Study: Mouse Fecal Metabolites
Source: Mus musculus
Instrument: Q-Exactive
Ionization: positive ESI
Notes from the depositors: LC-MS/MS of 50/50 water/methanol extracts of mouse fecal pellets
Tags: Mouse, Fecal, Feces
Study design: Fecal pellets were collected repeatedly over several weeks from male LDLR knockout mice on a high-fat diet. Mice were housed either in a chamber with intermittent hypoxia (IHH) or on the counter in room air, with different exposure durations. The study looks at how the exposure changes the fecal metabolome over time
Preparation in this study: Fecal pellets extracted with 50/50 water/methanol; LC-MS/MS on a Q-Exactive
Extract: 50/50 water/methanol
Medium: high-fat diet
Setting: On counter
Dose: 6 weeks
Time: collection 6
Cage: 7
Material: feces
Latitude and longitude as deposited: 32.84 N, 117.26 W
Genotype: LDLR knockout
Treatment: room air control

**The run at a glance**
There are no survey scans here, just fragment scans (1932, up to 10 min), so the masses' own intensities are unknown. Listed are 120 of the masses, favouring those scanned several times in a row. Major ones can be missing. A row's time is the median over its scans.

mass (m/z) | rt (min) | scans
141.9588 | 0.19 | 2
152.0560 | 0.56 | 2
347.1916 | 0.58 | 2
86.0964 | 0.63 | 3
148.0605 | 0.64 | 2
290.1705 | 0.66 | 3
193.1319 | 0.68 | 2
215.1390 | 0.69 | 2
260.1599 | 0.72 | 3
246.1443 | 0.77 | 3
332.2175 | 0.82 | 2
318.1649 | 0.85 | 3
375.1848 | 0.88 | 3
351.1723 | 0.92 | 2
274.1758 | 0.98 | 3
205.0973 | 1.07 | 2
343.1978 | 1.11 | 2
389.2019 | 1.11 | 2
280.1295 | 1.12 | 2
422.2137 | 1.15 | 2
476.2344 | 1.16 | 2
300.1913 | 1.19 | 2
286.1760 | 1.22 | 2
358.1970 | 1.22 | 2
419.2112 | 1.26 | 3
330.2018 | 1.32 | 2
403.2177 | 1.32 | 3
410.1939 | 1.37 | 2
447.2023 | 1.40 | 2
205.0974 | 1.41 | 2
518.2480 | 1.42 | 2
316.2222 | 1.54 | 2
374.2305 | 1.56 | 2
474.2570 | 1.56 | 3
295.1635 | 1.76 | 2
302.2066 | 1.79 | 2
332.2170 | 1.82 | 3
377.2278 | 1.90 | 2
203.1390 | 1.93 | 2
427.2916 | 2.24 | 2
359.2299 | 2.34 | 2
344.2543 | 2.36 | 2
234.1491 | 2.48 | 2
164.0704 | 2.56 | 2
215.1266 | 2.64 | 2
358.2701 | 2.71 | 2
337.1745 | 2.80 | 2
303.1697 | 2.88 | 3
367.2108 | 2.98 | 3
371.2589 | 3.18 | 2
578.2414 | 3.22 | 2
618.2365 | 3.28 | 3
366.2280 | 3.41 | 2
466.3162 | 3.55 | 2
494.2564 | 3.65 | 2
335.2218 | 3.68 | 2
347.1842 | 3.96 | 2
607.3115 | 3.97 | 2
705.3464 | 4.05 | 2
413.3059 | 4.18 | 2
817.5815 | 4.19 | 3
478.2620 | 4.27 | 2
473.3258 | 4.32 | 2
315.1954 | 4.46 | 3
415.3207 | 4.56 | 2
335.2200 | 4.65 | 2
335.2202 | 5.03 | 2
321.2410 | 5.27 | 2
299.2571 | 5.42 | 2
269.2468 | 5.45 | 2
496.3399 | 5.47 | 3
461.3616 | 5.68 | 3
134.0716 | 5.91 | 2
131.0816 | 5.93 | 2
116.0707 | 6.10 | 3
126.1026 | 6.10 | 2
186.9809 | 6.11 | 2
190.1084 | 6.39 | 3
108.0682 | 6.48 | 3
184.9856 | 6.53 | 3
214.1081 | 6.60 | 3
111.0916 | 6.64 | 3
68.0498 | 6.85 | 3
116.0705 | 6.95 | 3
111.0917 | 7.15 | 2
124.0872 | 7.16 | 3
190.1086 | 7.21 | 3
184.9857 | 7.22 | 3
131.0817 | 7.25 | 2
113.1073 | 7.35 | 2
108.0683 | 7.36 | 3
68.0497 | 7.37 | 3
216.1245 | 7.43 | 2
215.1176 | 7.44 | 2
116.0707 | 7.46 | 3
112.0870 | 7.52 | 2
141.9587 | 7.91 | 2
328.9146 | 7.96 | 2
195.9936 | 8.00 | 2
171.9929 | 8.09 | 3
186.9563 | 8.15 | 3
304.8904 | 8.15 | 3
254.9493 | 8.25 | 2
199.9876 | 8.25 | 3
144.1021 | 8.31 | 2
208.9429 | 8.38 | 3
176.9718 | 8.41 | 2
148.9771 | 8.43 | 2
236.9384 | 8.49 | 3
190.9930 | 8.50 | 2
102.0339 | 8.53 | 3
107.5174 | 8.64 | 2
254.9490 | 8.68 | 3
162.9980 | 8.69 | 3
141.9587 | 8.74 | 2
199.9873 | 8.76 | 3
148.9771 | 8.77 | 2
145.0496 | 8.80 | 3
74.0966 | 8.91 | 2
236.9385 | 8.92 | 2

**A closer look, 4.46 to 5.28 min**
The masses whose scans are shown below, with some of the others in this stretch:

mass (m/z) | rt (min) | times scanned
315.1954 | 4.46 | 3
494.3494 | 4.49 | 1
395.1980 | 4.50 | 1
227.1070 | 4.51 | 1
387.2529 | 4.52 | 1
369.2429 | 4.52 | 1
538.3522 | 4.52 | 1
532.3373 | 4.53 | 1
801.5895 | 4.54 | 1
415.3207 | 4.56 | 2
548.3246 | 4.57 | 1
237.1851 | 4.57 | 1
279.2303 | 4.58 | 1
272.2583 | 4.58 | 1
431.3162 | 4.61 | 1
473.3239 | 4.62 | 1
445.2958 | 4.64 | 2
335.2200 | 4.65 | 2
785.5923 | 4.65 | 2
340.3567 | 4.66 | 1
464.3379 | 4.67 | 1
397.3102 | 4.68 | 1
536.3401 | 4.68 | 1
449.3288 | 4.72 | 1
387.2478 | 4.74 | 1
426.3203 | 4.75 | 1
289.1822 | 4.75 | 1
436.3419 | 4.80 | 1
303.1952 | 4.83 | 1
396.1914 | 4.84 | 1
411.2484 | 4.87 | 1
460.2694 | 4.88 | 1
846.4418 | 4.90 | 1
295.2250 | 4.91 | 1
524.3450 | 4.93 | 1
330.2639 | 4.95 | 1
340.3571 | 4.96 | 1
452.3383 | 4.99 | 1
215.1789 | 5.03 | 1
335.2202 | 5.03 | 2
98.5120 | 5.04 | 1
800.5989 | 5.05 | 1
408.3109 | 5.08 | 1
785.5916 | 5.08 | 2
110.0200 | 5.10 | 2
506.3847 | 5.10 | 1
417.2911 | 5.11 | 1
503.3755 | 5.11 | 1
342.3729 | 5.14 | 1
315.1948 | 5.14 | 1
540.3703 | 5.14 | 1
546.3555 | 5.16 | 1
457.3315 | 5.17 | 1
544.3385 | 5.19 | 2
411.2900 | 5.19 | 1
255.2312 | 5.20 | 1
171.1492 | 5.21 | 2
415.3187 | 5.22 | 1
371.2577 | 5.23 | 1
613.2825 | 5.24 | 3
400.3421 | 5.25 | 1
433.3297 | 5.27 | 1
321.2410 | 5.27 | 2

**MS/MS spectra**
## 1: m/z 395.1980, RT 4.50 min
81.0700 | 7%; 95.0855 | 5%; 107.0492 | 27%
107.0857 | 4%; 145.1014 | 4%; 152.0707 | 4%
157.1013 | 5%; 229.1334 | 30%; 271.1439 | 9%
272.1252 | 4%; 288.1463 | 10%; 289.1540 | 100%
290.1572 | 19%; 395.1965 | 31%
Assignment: C23H27N2O4+; most likely C23H26N2O4 as [M+H]+. No structure assigned. Estimated probability 0.94.
Peak formulas, by exact mass:
  395.1965 C23H27N2O4+ (precursor)
  289.1540 C16H21N2O3+
  271.1439 C16H19N2O2+
  229.1334 C14H17N2O+
  157.1013 C12H13+
  152.0707 C8H10NO2+
  145.1014 C11H13+
  107.0857 C8H11+
  107.0492 C7H7O+
  95.0855 C7H11+
  81.0700 C6H9+

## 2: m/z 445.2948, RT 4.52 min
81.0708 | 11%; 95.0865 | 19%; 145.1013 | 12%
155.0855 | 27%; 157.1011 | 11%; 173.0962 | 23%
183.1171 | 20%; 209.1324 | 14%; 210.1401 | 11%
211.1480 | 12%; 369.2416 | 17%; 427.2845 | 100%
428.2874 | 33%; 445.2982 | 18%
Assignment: The ion is C27H41O5+. Estimated probability 1.00. Likely class: Steroids and steroid derivatives.
Peak formulas, by exact mass:
  445.2982 C27H41O5+ (precursor)
  427.2845 C27H39O4+ (H2O lost)
  369.2416 C24H33O3+ (C3H8O2 lost)
  211.1480 C16H19+
  210.1401 C16H18+•
  209.1324 C16H17+
  183.1171 C14H15+
  173.0962 C12H13O+
  157.1011 C12H13+
  155.0855 C12H11+
  145.1013 C11H13+
  95.0865 C7H11+
  81.0708 C6H9+

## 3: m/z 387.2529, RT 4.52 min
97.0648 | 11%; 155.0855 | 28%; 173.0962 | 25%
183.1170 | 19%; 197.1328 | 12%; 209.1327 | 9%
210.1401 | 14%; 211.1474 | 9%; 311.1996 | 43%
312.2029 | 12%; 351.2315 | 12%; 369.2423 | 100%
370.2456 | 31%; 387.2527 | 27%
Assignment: The ion is C24H35O4+. Estimated probability 1.00. Likely class: Steroids and steroid derivatives.
Peak formulas, by exact mass:
  387.2527 C24H35O4+ (precursor)
  369.2423 C24H33O3+ (H2O lost)
  351.2315 C24H31O2+ (2 H2O lost)
  311.1996 C21H27O2+ (C3H8O2 lost)
  211.1474 C16H19+
  210.1401 C16H18+•
  209.1327 C16H17+
  197.1328 C15H17+
  183.1170 C14H15+
  173.0962 C12H13O+
  155.0855 C12H11+
  97.0648 C6H9O+
Chance of each structure:
  0.30 12alpha-hydroxy-3-oxochola-4,6-dien-24-oate, CC(CCC(=O)O)C1CCC2C3C=CC4=CC(=O)CCC4(C)C3CC(O)C12C as [M+H]+
  0.05 7alpha,12alpha-dihydroxy-3-oxochol-4-en-24-oate, CC(CCC(=O)O)C1CCC2C3C(O)CC4=CC(=O)CCC4(C)C3CC(O)C12C as [M+H-H2O]+
  0.65 other

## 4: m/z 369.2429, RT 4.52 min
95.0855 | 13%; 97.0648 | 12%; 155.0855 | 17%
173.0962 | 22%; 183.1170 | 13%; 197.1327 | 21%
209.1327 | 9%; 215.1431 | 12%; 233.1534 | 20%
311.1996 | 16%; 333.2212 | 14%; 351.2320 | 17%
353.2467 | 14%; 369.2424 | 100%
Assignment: The ion is C24H33O3+. Estimated probability 0.98.
Peak formulas, by exact mass:
  369.2424 C24H33O3+ (precursor)
  351.2320 C24H31O2+ (H2O lost)
  333.2212 C24H29O+ (2 H2O lost)
  311.1996 C21H27O2+ (C3H6O lost)
  233.1534 C15H21O2+
  215.1431 C15H19O+
  209.1327 C16H17+
  197.1327 C15H17+
  183.1170 C14H15+
  173.0962 C12H13O+
  155.0855 C12H11+
  97.0648 C6H9O+
  95.0855 C7H11+

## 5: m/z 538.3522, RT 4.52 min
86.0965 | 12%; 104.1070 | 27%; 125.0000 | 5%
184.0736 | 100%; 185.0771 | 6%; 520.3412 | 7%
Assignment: Lipid LPC 18:1;O (C26H52NO8P, [M+H]+); chains and positions are not fixed. Estimated probability 0.90.
Peak formulas, by exact mass:
  520.3412 C26H51NO7P+ (H2O lost)
  184.0736 C5H15NO4P+
  125.0000 C2H6O4P+
  104.1070 C5H14NO+
  86.0965 C5H12N+

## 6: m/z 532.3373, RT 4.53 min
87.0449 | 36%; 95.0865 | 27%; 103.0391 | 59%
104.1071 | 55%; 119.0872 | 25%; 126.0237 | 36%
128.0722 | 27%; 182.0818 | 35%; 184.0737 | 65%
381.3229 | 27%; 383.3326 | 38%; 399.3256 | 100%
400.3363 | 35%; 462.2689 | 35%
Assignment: [M+H]+ of LPC 19:3, C27H50NO7P (rule-based lipid annotation). Double-bond position and branching are not determined.
Peak formulas, by exact mass:
  184.0737 C5H15NO4P+
  182.0818 C9H12NO3+
  104.1071 C5H14NO+
  103.0391 C4H7O3+
  95.0865 C7H11+
  87.0449 C4H7O2+

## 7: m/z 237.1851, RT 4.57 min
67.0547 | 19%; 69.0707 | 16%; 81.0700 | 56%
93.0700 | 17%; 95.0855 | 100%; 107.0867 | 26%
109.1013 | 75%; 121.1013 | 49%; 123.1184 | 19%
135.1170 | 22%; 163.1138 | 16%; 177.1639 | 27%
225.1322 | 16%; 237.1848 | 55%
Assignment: The ion is C15H25O2+. Estimated probability 1.00.
Peak formulas, by exact mass:
  237.1848 C15H25O2+ (precursor)
  177.1639 C13H21+ (C2H4O2 lost)
  135.1170 C10H15+
  121.1013 C9H13+
  109.1013 C8H13+
  95.0855 C7H11+
  93.0700 C7H9+
  81.0700 C6H9+
  69.0707 C5H9+
  67.0547 C5H7+

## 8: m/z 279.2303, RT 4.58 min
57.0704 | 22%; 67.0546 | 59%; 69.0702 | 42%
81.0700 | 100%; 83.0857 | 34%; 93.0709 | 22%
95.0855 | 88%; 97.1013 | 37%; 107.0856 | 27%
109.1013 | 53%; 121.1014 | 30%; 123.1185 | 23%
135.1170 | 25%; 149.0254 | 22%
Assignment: The ion is C18H31O2+. Estimated probability 1.00. Likely class: Fatty Acyls.
Peak formulas, by exact mass:
  135.1170 C10H15+
  121.1014 C9H13+
  109.1013 C8H13+
  107.0856 C8H11+
  97.1013 C7H13+
  95.0855 C7H11+
  93.0709 C7H9+
  83.0857 C6H11+
  81.0700 C6H9+
  69.0702 C5H9+
  67.0546 C5H7+
  57.0704 C4H9+

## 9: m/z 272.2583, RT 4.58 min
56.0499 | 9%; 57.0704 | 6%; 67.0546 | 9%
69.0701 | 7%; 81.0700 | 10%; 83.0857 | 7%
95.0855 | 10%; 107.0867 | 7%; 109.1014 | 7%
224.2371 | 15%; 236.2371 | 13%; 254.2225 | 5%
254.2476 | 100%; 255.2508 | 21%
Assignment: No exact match. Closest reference: SPB 17:1;O2 ([M+H]+ 286.2741), shifted by -14.0157 (-CH2). (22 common, 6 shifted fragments) So [M+H]+ of C16H33NO2. Likely change: one CH2 fewer (demethylated form or lower homolog). The formula is firmer than the structure.
Peak formulas, by exact mass:
  254.2476 C16H32NO+ (H2O lost)
  236.2371 C16H30N+ (2 H2O lost)
  224.2371 C15H30N+ (CH4O2 lost)
  109.1014 C8H13+
  95.0855 C7H11+
  83.0857 C6H11+
  81.0700 C6H9+
  69.0701 C5H9+
  67.0546 C5H7+
  57.0704 C4H9+
  56.0499 C3H6N+

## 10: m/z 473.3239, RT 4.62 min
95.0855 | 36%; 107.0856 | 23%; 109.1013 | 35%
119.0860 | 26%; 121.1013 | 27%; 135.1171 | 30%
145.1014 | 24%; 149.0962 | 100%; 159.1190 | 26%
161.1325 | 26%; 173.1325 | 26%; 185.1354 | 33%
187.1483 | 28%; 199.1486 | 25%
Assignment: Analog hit: Asiatic Acid | CC1CCC2(C(=O)O)CCC3(C)C(=CCC4C5(C)CC(O)C(O)C(C)(CO)C5CCC43C)C2C1C | [M+H-H2O]+ | delta +1.9793 | +O -CH2. (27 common, 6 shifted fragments) Ion formula C29H45O5+. The link is tentative.
Peak formulas, by exact mass:
  199.1486 C15H19+
  187.1483 C14H19+
  173.1325 C13H17+
  161.1325 C12H17+
  149.0962 C10H13O+
  145.1014 C11H13+
  135.1171 C10H15+
  121.1013 C9H13+
  119.0860 C9H11+
  109.1013 C8H13+
  107.0856 C8H11+
  95.0855 C7H11+

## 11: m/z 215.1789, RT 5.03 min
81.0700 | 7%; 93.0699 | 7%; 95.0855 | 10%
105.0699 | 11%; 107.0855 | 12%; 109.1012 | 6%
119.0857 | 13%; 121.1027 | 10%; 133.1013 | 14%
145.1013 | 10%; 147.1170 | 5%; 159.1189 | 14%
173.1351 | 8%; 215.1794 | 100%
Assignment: The ion is C16H23+. Estimated probability 1.00.
Peak formulas, by exact mass:
  215.1794 C16H23+ (precursor)
  147.1170 C11H15+ (C5H8 lost)
  145.1013 C11H13+ (C5H10 lost)
  133.1013 C10H13+ (C6H10 lost)
  119.0857 C9H11+ (C7H12 lost)
  109.1012 C8H13+
  107.0855 C8H11+
  105.0699 C8H9+
  95.0855 C7H11+
  93.0699 C7H9+
  81.0700 C6H9+

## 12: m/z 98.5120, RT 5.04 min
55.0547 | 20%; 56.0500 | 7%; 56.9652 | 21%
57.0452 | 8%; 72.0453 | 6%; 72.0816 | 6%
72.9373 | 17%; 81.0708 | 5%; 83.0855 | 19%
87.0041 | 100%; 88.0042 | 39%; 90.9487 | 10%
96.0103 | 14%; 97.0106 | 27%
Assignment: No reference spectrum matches. Formula: undetermined.

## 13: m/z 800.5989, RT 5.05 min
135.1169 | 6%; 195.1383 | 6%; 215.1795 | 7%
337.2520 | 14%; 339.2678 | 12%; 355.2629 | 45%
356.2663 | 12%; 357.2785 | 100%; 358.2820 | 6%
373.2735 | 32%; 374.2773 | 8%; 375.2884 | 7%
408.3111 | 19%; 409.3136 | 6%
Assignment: Ion formula probably C48H82NO8+. Estimated probability 0.67.
Peak formulas, by exact mass:
  408.3111 C24H42NO4+
  375.2884 C24H39O3+
  373.2735 C24H37O3+
  357.2785 C24H37O2+
  355.2629 C24H35O2+
  339.2678 C24H35O+
  337.2520 C24H33O+
  215.1795 C16H23+
  195.1383 C12H19O2+
  135.1169 C10H15+
Chance of each structure for C48H78O8 [M+NH4]+:
  0.26 CC(CCC(=O)O)C1CCC2C3C(O)CC4CC(OC(=O)CCC(C)C5CCC6C7C(O)CC8CC(O)CCC8(C)C7CC(O)C56C)CCC4(C)C3CCC12C
  0.12 CC(CCC(=O)OC1CCC2(C)C(C1)CC(O)C1C2CC(O)C2(C)C(C(C)CCC(=O)O)CCC12)C1CCC2C3CCC4CC(O)CCC4(C)C3CC(O)C12C
  0.08 CC(CCC(=O)OC1CCC2(C)C(C1)CC(O)C1C2CC(O)C2(C)C(C(C)CCC(=O)O)CCC12)C1CCC2C3C(O)CC4CC(O)CCC4(C)C3CCC12C
  0.05 CC(CCC(=O)O)C1CCC2C3CC(OOC4CC5C6CCC(C(C)CCC(=O)O)C6(C)CCC5C5(C)CCC(O)CC45)C4CC(O)CCC4(C)C3CCC12C
  0.49 other

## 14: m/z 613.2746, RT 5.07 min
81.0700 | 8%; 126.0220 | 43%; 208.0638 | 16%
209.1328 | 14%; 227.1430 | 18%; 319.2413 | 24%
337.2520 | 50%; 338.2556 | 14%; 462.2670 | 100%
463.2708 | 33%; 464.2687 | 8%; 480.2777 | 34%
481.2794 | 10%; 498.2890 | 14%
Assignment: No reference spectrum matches. Formula: undetermined. Low-mass fragments fit 81.0700 C6H9+.

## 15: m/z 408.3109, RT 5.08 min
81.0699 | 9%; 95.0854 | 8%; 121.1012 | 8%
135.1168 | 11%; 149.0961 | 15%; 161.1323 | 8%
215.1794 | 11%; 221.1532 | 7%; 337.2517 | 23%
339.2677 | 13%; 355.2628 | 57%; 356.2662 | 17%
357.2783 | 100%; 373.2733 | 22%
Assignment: The ion is C24H42NO4+. Estimated probability 1.00. Likely class: Steroids and steroid derivatives.
Peak formulas, by exact mass:
  373.2733 C24H37O3+ (H2O + NH3 lost)
  355.2628 C24H35O2+ (2 H2O + NH3 lost)
  337.2517 C24H33O+
  221.1532 C14H21O2+
  215.1794 C16H23+
  161.1323 C12H17+
  149.0961 C10H13O+
  135.1168 C10H15+
  121.1012 C9H13+
  95.0854 C7H11+
  81.0699 C6H9+

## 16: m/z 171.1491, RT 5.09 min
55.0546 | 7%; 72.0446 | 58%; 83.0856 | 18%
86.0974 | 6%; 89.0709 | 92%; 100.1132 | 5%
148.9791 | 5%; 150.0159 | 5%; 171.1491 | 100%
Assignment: C9H19N2O+; most likely C9H18N2O as [M+H]+. No structure assigned. Estimated probability 0.88.
Peak formulas, by exact mass:
  171.1491 C9H19N2O+ (precursor)
  100.1132 C6H14N+ (C3H5NO lost)
  89.0709 C3H9N2O+ (C6H10 lost)
  86.0974 C5H12N+ (C4H7NO lost)
  83.0856 C6H11+ (C3H8N2O lost)
  72.0446 C3H6NO+ (C6H13N lost)
  55.0546 C4H7+
Chance of each structure for C9H18N2O [M+H]+:
  0.16 3-Cyclohexyl-1,1-dimethylurea, CN(C)C(=O)NC1CCCCC1
  0.84 other

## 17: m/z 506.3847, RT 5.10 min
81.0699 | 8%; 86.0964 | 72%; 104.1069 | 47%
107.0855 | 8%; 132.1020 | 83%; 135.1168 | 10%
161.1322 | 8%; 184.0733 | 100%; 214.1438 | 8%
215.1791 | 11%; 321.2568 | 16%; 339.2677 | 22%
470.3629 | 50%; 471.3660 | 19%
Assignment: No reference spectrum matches. Formula: undetermined. Neutral losses: 2 H2O to 470.3629. Low-mass fragments fit 161.1322 C12H17+, 135.1168 C10H15+, 107.0855 C8H11+, 104.1069 C5H14NO+, 86.0964 C5H12N+, 81.0699 C6H9+. Often a marker: 104.1069 (choline); isomers are possible.

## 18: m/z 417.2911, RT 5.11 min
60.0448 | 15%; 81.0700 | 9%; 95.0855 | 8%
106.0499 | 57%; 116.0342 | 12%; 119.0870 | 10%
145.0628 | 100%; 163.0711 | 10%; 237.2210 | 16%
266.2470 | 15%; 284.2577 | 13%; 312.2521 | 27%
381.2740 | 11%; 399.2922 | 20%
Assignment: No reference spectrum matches. Formula: undetermined. Low-mass fragments fit 116.0342 C4H6NO3+, 106.0499 C3H8NO3+, 95.0855 C7H11+, 81.0700 C6H9+, 60.0448 C2H6NO+.

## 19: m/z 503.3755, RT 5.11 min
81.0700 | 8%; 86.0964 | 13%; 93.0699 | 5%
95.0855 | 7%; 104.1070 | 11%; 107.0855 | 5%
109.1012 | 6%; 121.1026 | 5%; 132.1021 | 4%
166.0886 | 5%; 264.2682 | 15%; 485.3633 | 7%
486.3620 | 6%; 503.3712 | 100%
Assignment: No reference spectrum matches. Formula: undetermined. Neutral losses: H2O to 485.3633. Low-mass fragments fit 109.1012 C8H13+, 107.0855 C8H11+, 104.1070 C5H14NO+, 95.0855 C7H11+, 93.0699 C7H9+, 86.0964 C5H12N+, 81.0700 C6H9+. Often a marker: 104.1070 (choline), 86.0964 (leucine or isoleucine immonium); isomers are possible.

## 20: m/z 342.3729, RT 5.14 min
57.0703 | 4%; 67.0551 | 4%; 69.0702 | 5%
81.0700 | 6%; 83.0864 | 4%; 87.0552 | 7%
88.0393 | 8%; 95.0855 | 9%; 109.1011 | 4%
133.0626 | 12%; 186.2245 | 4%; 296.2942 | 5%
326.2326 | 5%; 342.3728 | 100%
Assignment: Ion formula probably C22H48NO+. The call may need more than this one scan.

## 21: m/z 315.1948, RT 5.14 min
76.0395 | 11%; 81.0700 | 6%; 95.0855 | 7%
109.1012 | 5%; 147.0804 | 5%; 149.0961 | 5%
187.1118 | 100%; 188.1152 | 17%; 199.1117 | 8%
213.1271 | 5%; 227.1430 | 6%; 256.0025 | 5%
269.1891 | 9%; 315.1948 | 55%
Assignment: [M+H]+ of C20H26O3; best candidate, uncertain: CC(C)c1ccc2c(c1)C(=O)CC1C(C)(C(=O)O)CCCC21C. Estimated probability 0.64. Likely class: Prenol lipids.
Peak formulas, by exact mass:
  315.1948 C20H27O3+ (precursor)
  269.1891 C19H25O+ (CH2O2 lost)
  227.1430 C16H19O+ (C4H8O2 lost)
  213.1271 C15H17O+
  199.1117 C14H15O+
  187.1118 C13H15O+
  149.0961 C10H13O+
  147.0804 C10H11O+
  109.1012 C8H13+
  95.0855 C7H11+
  81.0700 C6H9+
Chance of each structure for C20H26O3 [M+H]+:
  0.64 CC(C)c1ccc2c(c1)C(=O)CC1C(C)(C(=O)O)CCCC21C
  0.06 CC(C)c1ccc2c(c1)C(=O)CC1C(C)(C)CCCC21C(=O)O
  0.05 CC(C)c1ccc2c(c1)C(=O)CC1C(C)(OC=O)CCCC21C
  0.04 CC(C)c1ccc2c(c1)CC(=O)C1C(C)(C(=O)O)CCCC21C
  0.04 CC(C)c1ccc2c(c1)C(=O)CC1(C)C(C(=O)O)CCCC21C
  0.17 other

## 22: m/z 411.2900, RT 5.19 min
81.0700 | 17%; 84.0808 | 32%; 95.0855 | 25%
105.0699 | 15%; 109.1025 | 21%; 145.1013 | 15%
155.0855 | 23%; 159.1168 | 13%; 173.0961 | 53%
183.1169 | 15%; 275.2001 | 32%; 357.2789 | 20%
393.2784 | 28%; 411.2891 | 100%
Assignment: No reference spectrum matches. Formula: undetermined. Neutral losses: H2O to 393.2784. Low-mass fragments fit 159.1168 C12H15+, 155.0855 C12H11+, 145.1013 C11H13+, 105.0699 C8H9+, 95.0855 C7H11+, 84.0808 C5H10N+, 81.0700 C6H9+. Often a marker: 84.0808 (lysine or pipecolate immonium); isomers are possible.

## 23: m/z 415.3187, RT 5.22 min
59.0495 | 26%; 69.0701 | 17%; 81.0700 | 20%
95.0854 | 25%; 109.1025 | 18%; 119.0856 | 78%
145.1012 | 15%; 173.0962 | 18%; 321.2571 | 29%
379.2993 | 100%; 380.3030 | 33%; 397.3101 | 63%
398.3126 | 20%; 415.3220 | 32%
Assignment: Ion formula probably C27H43O3+. Estimated probability 0.89.
Peak formulas, by exact mass:
  415.3220 C27H43O3+ (precursor)
  397.3101 C27H41O2+ (H2O lost)
  379.2993 C27H39O+ (2 H2O lost)
  321.2571 C24H33+
  173.0962 C12H13O+
  145.1012 C11H13+
  119.0856 C9H11+
  95.0854 C7H11+
  81.0700 C6H9+
  69.0701 C5H9+
  59.0495 C3H7O+
Chance of each structure for C27H42O3 [M+H]+:
  0.07 CC(C=CCC(C)(C)O)C1CCC2C3=CC=C4CC(O)CC(O)C4(C)C3CCC21C
  0.04 CC(C=CCC(C)(C)O)C1CCC2C3C(=O)C=C4CC(O)CCC4(C)C3CCC12C
  0.04 CC1=C(C=CC2=CCCC3(C)C2CCC3C(C)CCCC(C)(C)O)CC(O)CC1=O
  0.85 other

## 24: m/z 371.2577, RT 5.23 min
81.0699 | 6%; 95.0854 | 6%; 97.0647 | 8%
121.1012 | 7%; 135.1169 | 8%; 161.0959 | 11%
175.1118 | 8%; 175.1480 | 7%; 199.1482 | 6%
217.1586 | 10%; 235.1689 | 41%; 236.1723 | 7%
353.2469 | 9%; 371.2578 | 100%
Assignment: [M+H]+ of C24H34O3, probably 3-oxochola-4,6-dien-24-oate, CC(CCC(=O)O)C1CCC2C3C=CC4=CC(=O)CCC4(C)C3CCC12C. Estimated probability 0.86. Likely class: Steroids and steroid derivatives.
Peak formulas, by exact mass:
  371.2578 C24H35O3+ (precursor)
  353.2469 C24H33O2+ (H2O lost)
  235.1689 C15H23O2+
  217.1586 C15H21O+
  199.1482 C15H19+
  175.1480 C13H19+
  175.1118 C12H15O+
  161.0959 C11H13O+
  135.1169 C10H15+
  121.1012 C9H13+
  97.0647 C6H9O+
  95.0854 C7H11+
  81.0699 C6H9+
Chance of each structure for C24H34O3 [M+H]+:
  0.86 3-oxochola-4,6-dien-24-oate, CC(CCC(=O)O)C1CCC2C3C=CC4=CC(=O)CCC4(C)C3CCC12C
  0.03 C=CCC1CC2=CC(=O)CCC2(C)C2CCC3(C)C(CC(=O)O)CCC3C12
  0.11 other

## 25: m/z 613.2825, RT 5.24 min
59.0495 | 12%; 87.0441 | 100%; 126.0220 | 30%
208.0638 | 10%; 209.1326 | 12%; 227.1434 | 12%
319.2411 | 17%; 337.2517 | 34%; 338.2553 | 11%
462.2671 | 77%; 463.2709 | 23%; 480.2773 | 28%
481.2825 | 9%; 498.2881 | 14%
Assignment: Ion formula probably C26H49N2O10S2+. Estimated probability 0.69.
Peak formulas, by exact mass:
  480.2773 C22H42NO10+
  462.2671 C22H40NO9+
  227.1434 C16H19O+
  208.0638 C7H14NO4S+
  126.0220 C2H8NO3S+
  87.0441 C4H7O2+
  59.0495 C3H7O+
Chance of each structure for C26H45NO10S2 [M+NH4]+:
  0.17 3-Sulfocholyltaurine, CC(CCC(=O)NCCS(=O)(=O)O)C1CCC2C3C(O)CC4CC(OS(=O)(=O)O)CCC4(C)C3CC(O)C12C
  0.05 CC(CCC(=O)NCCS(=O)(=O)O)C1CCC2C3C(OS(=O)(=O)O)C(O)C4CC(O)CCC4(C)C3CCC12C
  0.05 CC(CCC(=O)NCCS(=O)(=O)O)C1CCC2C3C(OS(=O)(=O)O)CC4CC(O)CCC4(C)C3CC(O)C12C
  0.73 other

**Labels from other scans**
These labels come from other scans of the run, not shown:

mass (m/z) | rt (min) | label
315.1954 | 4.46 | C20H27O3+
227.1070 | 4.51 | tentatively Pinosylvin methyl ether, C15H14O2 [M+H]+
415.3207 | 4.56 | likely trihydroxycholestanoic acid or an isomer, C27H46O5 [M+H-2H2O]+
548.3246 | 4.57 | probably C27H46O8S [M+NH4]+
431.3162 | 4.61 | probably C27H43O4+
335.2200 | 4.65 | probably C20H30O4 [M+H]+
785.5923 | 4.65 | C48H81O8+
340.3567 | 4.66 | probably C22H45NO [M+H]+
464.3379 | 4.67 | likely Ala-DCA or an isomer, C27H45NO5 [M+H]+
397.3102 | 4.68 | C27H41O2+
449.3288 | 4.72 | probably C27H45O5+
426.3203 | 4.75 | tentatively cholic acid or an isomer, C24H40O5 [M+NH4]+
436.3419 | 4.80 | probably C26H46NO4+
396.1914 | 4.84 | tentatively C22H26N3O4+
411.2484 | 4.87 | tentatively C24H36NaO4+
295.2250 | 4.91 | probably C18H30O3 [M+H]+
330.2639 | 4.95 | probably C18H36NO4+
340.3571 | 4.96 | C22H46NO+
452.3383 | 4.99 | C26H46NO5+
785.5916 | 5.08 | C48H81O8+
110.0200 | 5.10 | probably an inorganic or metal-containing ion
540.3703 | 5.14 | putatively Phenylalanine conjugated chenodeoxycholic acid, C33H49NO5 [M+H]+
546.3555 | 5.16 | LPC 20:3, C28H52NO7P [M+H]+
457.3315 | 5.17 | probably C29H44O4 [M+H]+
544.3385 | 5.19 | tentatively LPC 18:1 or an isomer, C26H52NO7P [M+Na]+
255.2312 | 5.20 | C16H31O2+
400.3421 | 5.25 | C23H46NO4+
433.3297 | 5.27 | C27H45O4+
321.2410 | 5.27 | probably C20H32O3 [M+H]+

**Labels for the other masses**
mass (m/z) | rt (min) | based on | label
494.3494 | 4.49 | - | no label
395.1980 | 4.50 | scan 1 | probably C23H26N2O4 [M+H]+
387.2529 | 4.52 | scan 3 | C24H35O4+
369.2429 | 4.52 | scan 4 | C24H33O3+
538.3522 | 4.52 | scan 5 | LPC 18:1;O, C26H52NO8P [M+H]+
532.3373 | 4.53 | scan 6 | LPC 19:3, C27H50NO7P [M+H]+
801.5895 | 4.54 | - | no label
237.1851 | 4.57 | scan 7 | C15H25O2+
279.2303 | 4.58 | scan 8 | C18H31O2+
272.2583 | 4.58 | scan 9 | probably C16H33NO2 [M+H]+
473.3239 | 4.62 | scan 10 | C29H45O5+
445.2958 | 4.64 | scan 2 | C27H41O5+
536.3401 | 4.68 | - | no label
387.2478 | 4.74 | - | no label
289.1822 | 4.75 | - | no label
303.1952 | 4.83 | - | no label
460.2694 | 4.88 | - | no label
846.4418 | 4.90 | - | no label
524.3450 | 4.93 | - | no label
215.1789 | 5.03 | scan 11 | C16H23+
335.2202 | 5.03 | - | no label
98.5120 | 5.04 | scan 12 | no label
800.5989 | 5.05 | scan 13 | tentatively C48H82NO8+
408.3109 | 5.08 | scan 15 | C24H42NO4+
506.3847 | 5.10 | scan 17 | no label
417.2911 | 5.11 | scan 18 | no label
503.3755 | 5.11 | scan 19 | no label
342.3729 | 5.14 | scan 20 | tentatively C22H48NO+
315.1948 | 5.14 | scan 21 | tentatively CC(C)c1ccc2c(c1)C(=O)CC1C(C)(C(=O)O)CCCC21C, C20H26O3 [M+H]+
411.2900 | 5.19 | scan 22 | no label
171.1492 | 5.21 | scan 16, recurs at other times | probably C9H18N2O [M+H]+ (perhaps background, or a peak's tail)
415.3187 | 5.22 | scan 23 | tentatively C27H43O3+
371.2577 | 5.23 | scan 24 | likely 3-oxochola-4,6-dien-24-oate, C24H34O3 [M+H]+
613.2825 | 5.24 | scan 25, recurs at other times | tentatively C26H49N2O10S2+ (perhaps background, or a peak's tail)